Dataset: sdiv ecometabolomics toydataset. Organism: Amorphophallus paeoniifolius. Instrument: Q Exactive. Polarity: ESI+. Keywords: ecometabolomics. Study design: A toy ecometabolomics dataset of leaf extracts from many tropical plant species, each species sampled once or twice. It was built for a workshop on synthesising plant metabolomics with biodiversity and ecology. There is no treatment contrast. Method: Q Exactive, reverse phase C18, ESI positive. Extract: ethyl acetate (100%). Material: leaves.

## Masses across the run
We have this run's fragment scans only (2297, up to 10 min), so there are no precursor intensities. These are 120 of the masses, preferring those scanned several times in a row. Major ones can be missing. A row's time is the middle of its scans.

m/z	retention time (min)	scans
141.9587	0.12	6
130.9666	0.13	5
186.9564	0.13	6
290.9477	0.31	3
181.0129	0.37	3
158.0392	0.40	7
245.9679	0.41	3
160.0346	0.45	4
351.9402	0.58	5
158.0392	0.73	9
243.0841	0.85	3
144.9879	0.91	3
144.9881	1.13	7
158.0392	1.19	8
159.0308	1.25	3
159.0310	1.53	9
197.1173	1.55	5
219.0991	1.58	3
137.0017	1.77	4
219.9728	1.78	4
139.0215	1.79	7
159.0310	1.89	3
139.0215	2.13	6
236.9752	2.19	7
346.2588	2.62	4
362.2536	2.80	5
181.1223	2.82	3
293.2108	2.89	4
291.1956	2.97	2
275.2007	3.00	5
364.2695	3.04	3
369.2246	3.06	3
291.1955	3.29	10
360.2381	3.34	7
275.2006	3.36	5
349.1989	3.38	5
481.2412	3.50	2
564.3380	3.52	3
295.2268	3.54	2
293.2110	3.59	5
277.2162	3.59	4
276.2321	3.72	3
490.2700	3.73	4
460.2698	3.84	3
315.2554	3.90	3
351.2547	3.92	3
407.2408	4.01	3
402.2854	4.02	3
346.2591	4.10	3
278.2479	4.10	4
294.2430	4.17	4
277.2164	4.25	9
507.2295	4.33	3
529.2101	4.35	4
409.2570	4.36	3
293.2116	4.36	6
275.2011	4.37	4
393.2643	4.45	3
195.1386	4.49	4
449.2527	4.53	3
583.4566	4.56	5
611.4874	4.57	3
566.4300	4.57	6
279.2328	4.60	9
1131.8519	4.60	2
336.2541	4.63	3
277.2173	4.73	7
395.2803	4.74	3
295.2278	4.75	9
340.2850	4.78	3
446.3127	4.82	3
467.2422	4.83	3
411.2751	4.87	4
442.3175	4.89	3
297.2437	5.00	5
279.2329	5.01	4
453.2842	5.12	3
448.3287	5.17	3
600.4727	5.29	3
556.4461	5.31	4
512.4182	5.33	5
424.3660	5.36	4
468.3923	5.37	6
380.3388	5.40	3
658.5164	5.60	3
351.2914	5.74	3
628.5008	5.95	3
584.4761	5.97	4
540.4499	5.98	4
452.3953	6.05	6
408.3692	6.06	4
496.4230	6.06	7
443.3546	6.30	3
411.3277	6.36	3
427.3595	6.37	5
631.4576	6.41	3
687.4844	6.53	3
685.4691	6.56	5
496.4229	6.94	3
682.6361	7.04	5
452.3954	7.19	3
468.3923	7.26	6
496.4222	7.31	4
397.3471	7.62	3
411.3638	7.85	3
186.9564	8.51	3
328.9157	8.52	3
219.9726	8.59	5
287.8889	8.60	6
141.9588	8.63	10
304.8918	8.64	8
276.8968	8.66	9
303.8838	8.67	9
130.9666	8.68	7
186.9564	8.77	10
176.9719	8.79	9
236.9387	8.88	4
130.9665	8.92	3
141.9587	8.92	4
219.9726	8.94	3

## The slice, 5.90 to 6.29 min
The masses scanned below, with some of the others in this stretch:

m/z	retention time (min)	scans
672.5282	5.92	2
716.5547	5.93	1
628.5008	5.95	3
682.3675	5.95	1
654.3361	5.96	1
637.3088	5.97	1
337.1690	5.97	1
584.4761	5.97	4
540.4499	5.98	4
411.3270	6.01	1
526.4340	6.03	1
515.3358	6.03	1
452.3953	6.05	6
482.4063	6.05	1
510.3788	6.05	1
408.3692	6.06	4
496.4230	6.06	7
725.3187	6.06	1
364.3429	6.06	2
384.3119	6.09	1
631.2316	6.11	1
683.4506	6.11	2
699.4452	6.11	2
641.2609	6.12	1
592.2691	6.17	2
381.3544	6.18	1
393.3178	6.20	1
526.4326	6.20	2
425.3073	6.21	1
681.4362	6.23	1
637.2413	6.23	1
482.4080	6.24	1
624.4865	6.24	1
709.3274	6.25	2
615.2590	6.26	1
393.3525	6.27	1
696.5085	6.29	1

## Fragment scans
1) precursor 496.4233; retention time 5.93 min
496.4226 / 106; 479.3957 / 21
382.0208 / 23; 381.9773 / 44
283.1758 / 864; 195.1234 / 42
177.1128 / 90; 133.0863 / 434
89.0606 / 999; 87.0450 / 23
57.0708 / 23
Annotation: C26H58NO7+; most likely C26H54O7 as [M+NH4]+. No structure assigned. Class: Organooxygen compounds.
Peak formulas, by exact mass:
- 195.1234 = C8H19O5+
- 283.1758 = C12H27O7+
- 496.4226 = C26H58NO7+ precursor

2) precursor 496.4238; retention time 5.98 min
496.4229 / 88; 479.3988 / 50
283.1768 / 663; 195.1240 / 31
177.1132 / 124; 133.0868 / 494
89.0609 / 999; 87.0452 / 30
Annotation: C26H58NO7+; most likely C26H54O7 as [M+NH4]+. No structure assigned. Class: Organooxygen compounds.
Peak formulas, by exact mass:
- 283.1768 = C12H27O7+
- 479.3988 = C26H55O7+ (NH3 lost)
- 496.4229 = C26H58NO7+ precursor

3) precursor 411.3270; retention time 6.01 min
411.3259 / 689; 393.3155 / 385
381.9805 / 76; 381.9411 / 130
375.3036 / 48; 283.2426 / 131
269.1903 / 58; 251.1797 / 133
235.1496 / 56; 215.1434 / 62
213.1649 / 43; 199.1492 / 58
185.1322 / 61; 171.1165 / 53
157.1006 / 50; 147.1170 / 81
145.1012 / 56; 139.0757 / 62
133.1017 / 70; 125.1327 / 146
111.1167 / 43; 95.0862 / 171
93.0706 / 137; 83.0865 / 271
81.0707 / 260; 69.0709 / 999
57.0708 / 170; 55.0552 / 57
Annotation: The ion is C28H43O2+. Class: Steroids and steroid derivatives.
Peak formulas, by exact mass:
- 55.0552 = C4H7+
- 57.0708 = C4H9+
- 69.0709 = C5H9+
- 81.0707 = C6H9+
- 83.0865 = C6H11+
- 93.0706 = C7H9+
- 95.0862 = C7H11+
- 111.1167 = C8H15+
- 125.1327 = C9H17+
- 133.1017 = C10H13+
- 139.0757 = C8H11O2+
- 145.1012 = C11H13+
- 147.1170 = C11H15+
- 157.1006 = C12H13+
- 171.1165 = C13H15+
- 185.1322 = C14H17+
- 199.1492 = C15H19+
- 213.1649 = C16H21+
- 215.1434 = C15H19O+
- 251.1797 = C19H23+
- 269.1903 = C19H25O+
- 283.2426 = C21H31+
- 375.3036 = C28H39+ (2 H2O lost)
- 393.3155 = C28H41O+ (H2O lost)
- 411.3259 = C28H43O2+ precursor

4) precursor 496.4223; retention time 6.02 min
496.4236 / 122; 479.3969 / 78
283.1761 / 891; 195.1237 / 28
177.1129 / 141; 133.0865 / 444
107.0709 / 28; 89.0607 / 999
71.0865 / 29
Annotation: C26H58NO7+; most likely C26H54O7 as [M+NH4]+. No structure assigned. Class: Organooxygen compounds.
Peak formulas, by exact mass:
- 283.1761 = C12H27O7+
- 479.3969 = C26H55O7+ (NH3 lost)
- 496.4236 = C26H58NO7+ precursor

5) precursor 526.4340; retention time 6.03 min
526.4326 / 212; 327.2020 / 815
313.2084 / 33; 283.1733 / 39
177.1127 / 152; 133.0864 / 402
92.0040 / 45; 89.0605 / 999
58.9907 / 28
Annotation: C27H60NO8+; most likely C27H56O8 as [M+NH4]+. No structure assigned. Class: Organooxygen compounds.
Candidates for C27H56O8 [M+NH4]+, with the chance of each:
- 19% CCCCCCCCCCCCCOCCOCCOCCOCCOCCOCCOCCO
- 10% CCCCCCCCCCCC(C)OCCOCCOCCOCCOCCOCCOCCO (in silico)
- 71% other
Peak formulas, by exact mass:
- 327.2020 = C14H31O8+
- 526.4326 = C27H60NO8+ precursor

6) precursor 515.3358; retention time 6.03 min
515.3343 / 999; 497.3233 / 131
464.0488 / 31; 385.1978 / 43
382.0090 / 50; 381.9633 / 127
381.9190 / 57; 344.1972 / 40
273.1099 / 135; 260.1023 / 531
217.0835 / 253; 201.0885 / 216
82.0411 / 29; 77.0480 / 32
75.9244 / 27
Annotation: C29H48NaO6+; most likely C29H48O6 as [M+Na]+. No structure assigned. This ion alone may not settle the call.
Peak formulas, by exact mass:
- 201.0885 = C11H14NaO2+
- 217.0835 = C11H14NaO3+
- 273.1099 = C14H18NaO4+
- 385.1978 = C21H30NaO5+
- 497.3233 = C29H46NaO5+ (H2O lost)
- 515.3343 = C29H48NaO6+ precursor

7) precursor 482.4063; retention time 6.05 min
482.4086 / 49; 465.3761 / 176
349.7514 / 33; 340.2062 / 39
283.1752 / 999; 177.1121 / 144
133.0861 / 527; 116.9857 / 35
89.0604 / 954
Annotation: C25H56NO7+; most likely C25H52O7 as [M+NH4]+. No structure assigned. Class: Organooxygen compounds.
Candidates for C25H52O7 [M+NH4]+, with the chance of each:
- 28% CCCCCCCCCCCCCOCCOCCOCCOCCOCCOCCO
- 6% CCCCCCCCCCCC(C)OCCOCCOCCOCCOCCOCCO (in silico)
- 66% other
Peak formulas, by exact mass:
- 283.1752 = C12H27O7+
- 465.3761 = C25H53O7+ (NH3 lost)
- 482.4086 = C25H56NO7+ precursor

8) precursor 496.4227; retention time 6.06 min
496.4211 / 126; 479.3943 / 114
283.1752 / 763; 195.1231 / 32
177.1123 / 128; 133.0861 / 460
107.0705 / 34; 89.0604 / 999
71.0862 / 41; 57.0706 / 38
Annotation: C26H58NO7+; most likely C26H54O7 as [M+NH4]+. No structure assigned. Class: Organooxygen compounds.
Peak formulas, by exact mass:
- 71.0862 = C5H11+
- 283.1752 = C12H27O7+
- 479.3943 = C26H55O7+ (NH3 lost)
- 496.4211 = C26H58NO7+ precursor

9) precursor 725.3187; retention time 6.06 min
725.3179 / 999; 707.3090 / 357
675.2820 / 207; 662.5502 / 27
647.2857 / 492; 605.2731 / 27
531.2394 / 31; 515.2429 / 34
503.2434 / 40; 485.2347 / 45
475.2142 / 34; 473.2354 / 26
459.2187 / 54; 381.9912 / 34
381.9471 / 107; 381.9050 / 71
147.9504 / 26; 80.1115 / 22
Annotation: Precursor loses H2O to 707.3090. Ranked ion formulas (unconfirmed): C27H53N2O20+, score 0.09. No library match.

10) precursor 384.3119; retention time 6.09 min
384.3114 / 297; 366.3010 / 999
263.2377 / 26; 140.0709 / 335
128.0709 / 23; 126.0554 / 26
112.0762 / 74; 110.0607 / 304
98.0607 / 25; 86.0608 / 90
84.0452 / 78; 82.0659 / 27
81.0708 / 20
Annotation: Ion formula probably C22H42NO4+.
Peak formulas, by exact mass:
- 84.0452 = C4H6NO+
- 86.0608 = C4H8NO+
- 110.0607 = C6H8NO+
- 112.0762 = C6H10NO+
- 140.0709 = C7H10NO2+
- 366.3010 = C22H40NO3+ (H2O lost)
- 384.3114 = C22H42NO4+ precursor

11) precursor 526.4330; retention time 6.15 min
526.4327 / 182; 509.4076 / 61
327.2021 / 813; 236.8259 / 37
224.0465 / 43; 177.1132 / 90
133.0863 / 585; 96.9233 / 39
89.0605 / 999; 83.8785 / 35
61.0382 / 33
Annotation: C27H60NO8+; most likely C27H56O8 as [M+NH4]+. No structure assigned. Class: Organooxygen compounds.
Candidates for C27H56O8 [M+NH4]+, with the chance of each:
- 19% CCCCCCCCCCCCCOCCOCCOCCOCCOCCOCCOCCO
- 10% CCCCCCCCCCCC(C)OCCOCCOCCOCCOCCOCCOCCO (in silico)
- 71% other
Peak formulas, by exact mass:
- 327.2021 = C14H31O8+
- 509.4076 = C27H57O8+ (NH3 lost)
- 526.4327 = C27H60NO8+ precursor

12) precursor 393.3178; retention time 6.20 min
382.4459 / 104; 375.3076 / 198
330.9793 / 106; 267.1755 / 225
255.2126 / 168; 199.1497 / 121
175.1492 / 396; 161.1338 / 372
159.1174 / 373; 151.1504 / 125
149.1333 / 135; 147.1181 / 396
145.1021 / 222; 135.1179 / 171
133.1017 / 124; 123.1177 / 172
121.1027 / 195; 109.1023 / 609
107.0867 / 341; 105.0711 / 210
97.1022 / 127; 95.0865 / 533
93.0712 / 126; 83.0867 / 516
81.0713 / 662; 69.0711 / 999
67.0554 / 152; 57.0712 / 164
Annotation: Precursor loses H2O to 375.3076. Ranked ion formulas (unconfirmed): C28H41O+, score 0.90; C25H45OS+, score 0.08. Under C28H41O+: assigned product ions: 375.3076 C28H39+, 267.1755 C19H23O+, 255.2126 C19H27+, 199.1497 C15H19+, 175.1492 C13H19+, 161.1338 C12H17+, 159.1174 C12H15+, 149.1333 C11H17+, 147.1181 C11H15+, 145.1021 C11H13+, 135.1179 C10H15+, 133.1017 C10H13+, 123.1177 C9H15+, 121.1027 C9H13+, 109.1023 C8H13+, 107.0867 C8H11+, 105.0711 C8H9+, 97.1022 C7H13+, 95.0865 C7H11+, 93.0712 C7H9+, 83.0867 C6H11+, 81.0713 C6H9+, 69.0711 C5H9+, 67.0554 C5H7+, 57.0712 C4H9+. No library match.

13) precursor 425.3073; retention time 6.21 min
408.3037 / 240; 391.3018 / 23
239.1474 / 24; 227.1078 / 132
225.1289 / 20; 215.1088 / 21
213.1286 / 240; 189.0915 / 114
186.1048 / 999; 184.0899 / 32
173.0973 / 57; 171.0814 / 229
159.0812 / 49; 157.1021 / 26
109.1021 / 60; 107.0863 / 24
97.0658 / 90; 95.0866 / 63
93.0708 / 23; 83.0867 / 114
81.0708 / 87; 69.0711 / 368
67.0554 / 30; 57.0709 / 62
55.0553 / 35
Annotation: The ion is C28H41O3+.
Peak formulas, by exact mass:
- 57.0709 = C4H9+
- 69.0711 = C5H9+
- 81.0708 = C6H9+
- 83.0867 = C6H11+
- 95.0866 = C7H11+
- 97.0658 = C6H9O+
- 109.1021 = C8H13+
- 159.0812 = C11H11O+
- 171.0814 = C12H11O+
- 173.0973 = C12H13O+
- 189.0915 = C12H13O2+
- 213.1286 = C15H17O+
- 227.1078 = C15H15O2+

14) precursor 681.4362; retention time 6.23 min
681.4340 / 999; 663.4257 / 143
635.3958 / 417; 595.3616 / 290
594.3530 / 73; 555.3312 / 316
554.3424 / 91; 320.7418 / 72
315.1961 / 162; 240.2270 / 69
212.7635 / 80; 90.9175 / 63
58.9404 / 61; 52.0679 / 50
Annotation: Precursor loses H2O to 663.4257, C2H6O to 635.3958. Formula: undetermined. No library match.

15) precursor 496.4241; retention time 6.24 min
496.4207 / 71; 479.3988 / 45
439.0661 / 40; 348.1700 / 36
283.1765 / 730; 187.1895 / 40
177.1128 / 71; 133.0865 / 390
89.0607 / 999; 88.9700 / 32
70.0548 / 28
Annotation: C26H58NO7+; most likely C26H54O7 as [M+NH4]+. No structure assigned. Class: Organooxygen compounds.
Peak formulas, by exact mass:
- 283.1765 = C12H27O7+
- 479.3988 = C26H55O7+ (NH3 lost)
- 496.4207 = C26H58NO7+ precursor

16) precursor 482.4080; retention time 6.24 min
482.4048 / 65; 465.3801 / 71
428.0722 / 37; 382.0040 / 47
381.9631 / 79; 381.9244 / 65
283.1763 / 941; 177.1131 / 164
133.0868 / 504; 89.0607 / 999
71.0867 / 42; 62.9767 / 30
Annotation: C25H56NO7+; most likely C25H52O7 as [M+NH4]+. No structure assigned. Class: Organooxygen compounds.
Candidates for C25H52O7 [M+NH4]+, with the chance of each:
- 28% CCCCCCCCCCCCCOCCOCCOCCOCCOCCOCCO
- 6% CCCCCCCCCCCC(C)OCCOCCOCCOCCOCCOCCO (in silico)
- 66% other
Peak formulas, by exact mass:
- 71.0867 = C5H11+
- 283.1763 = C12H27O7+
- 465.3801 = C25H53O7+ (NH3 lost)
- 482.4048 = C25H56NO7+ precursor

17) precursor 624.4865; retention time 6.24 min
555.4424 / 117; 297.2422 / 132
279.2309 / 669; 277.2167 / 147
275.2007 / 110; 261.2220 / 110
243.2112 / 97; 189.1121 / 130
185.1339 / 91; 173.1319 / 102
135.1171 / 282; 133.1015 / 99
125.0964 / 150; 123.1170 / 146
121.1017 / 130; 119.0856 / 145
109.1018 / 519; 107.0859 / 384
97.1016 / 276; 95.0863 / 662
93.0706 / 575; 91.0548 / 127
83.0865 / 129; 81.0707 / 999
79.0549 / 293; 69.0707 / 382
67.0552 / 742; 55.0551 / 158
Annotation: By mass alone: 109.1018 C8H13+, 97.1016 C7H13+, 95.0863 C7H11+, 93.0706 C7H9+, 91.0548 C7H7+, 83.0865 C6H11+, 81.0707 C6H9+, 79.0549 C6H7+, 69.0707 C5H9+, 67.0552 C5H7+, 55.0551 C4H7+. Ranked ion formulas (unconfirmed): C36H66NO7+, score 0.36. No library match.

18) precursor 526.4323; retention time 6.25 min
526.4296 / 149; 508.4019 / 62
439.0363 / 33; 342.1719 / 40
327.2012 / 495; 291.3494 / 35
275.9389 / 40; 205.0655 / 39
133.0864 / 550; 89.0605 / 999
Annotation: C27H60NO8+; most likely C27H56O8 as [M+NH4]+. No structure assigned. Class: Organooxygen compounds.
Candidates for C27H56O8 [M+NH4]+, with the chance of each:
- 19% CCCCCCCCCCCCCOCCOCCOCCOCCOCCOCCOCCO
- 10% CCCCCCCCCCCC(C)OCCOCCOCCOCCOCCOCCOCCO (in silico)
- 71% other
Peak formulas, by exact mass:
- 327.2012 = C14H31O8+
- 526.4296 = C27H60NO8+ precursor

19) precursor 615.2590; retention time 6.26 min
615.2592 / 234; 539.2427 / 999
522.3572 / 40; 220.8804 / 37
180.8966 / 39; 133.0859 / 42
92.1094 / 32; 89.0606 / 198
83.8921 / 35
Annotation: By mass alone: 89.0606 C4H9O2+. Possible markers: 89.0606 (polyethylene glycol unit). Ranked ion formulas (unconfirmed): C36H39O9+, score 0.31. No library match.

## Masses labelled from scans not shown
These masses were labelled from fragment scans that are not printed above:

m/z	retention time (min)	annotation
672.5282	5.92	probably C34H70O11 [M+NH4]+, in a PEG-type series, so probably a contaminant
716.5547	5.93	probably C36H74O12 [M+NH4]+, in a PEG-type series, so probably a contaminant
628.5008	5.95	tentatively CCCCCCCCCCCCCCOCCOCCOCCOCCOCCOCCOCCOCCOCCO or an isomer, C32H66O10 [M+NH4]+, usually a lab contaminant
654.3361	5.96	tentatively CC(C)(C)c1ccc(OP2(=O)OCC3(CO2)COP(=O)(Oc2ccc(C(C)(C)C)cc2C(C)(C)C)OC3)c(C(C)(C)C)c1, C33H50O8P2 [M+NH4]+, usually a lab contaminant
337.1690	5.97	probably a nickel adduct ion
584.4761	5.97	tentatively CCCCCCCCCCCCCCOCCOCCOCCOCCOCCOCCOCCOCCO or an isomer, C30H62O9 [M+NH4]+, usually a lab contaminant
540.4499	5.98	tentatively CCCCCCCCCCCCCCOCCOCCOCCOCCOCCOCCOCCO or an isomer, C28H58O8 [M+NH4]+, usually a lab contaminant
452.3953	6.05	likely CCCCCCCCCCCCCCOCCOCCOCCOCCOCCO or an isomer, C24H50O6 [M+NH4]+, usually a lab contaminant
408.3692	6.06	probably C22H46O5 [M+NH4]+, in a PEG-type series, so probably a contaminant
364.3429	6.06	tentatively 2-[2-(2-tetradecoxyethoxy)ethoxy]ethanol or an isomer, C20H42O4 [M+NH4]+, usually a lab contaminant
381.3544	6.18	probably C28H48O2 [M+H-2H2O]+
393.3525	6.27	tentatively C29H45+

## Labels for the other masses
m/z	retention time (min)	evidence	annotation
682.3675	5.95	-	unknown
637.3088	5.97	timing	probably [M+H]+ of the molecule that gives 654.3361 (C33H50O8P2), usually a lab contaminant
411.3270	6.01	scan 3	C28H43O2+
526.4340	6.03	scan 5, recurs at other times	probably C27H56O8 [M+NH4]+ (perhaps background, or a peak's tail)
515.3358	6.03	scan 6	probably C29H48O6 [M+Na]+
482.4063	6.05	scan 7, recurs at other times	probably C25H52O7 [M+NH4]+ (perhaps background, or a peak's tail)
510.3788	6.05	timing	probably [M+NH4]+ of the molecule that gives 515.3358 (C29H48O6)
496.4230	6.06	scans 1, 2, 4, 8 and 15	probably C26H54O7 [M+NH4]+, in a PEG-type series, so probably a contaminant
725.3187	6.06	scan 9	unknown
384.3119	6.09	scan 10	tentatively C22H42NO4+
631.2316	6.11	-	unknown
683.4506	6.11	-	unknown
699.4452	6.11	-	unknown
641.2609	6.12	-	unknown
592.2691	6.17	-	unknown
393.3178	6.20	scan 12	unknown
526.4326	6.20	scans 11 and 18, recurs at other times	probably C27H56O8 [M+NH4]+ (perhaps background, or a peak's tail)
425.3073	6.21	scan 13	C28H41O3+
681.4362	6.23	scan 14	unknown
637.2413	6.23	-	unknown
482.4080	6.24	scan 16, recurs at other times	probably C25H52O7 [M+NH4]+ (perhaps background, or a peak's tail)
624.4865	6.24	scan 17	unknown
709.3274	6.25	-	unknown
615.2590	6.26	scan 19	unknown
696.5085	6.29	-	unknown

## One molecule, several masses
- At 5.96 min, 2 masses probably come from one molecule, tentatively CC(C)(C)c1ccc(OP2(=O)OCC3(CO2)COP(=O)(Oc2ccc(C(C)(C)C)cc2C(C)(C)C)OC3)c(C(C)(C)C)c1 (C33H50O8P2), usually a lab contaminant: 654.3361 [M+NH4]+ and 637.3088 [M+H]+.
- At 6.03 min, 2 masses probably come from one molecule, C29H48O6: 515.3358 [M+Na]+ and 510.3788 [M+NH4]+.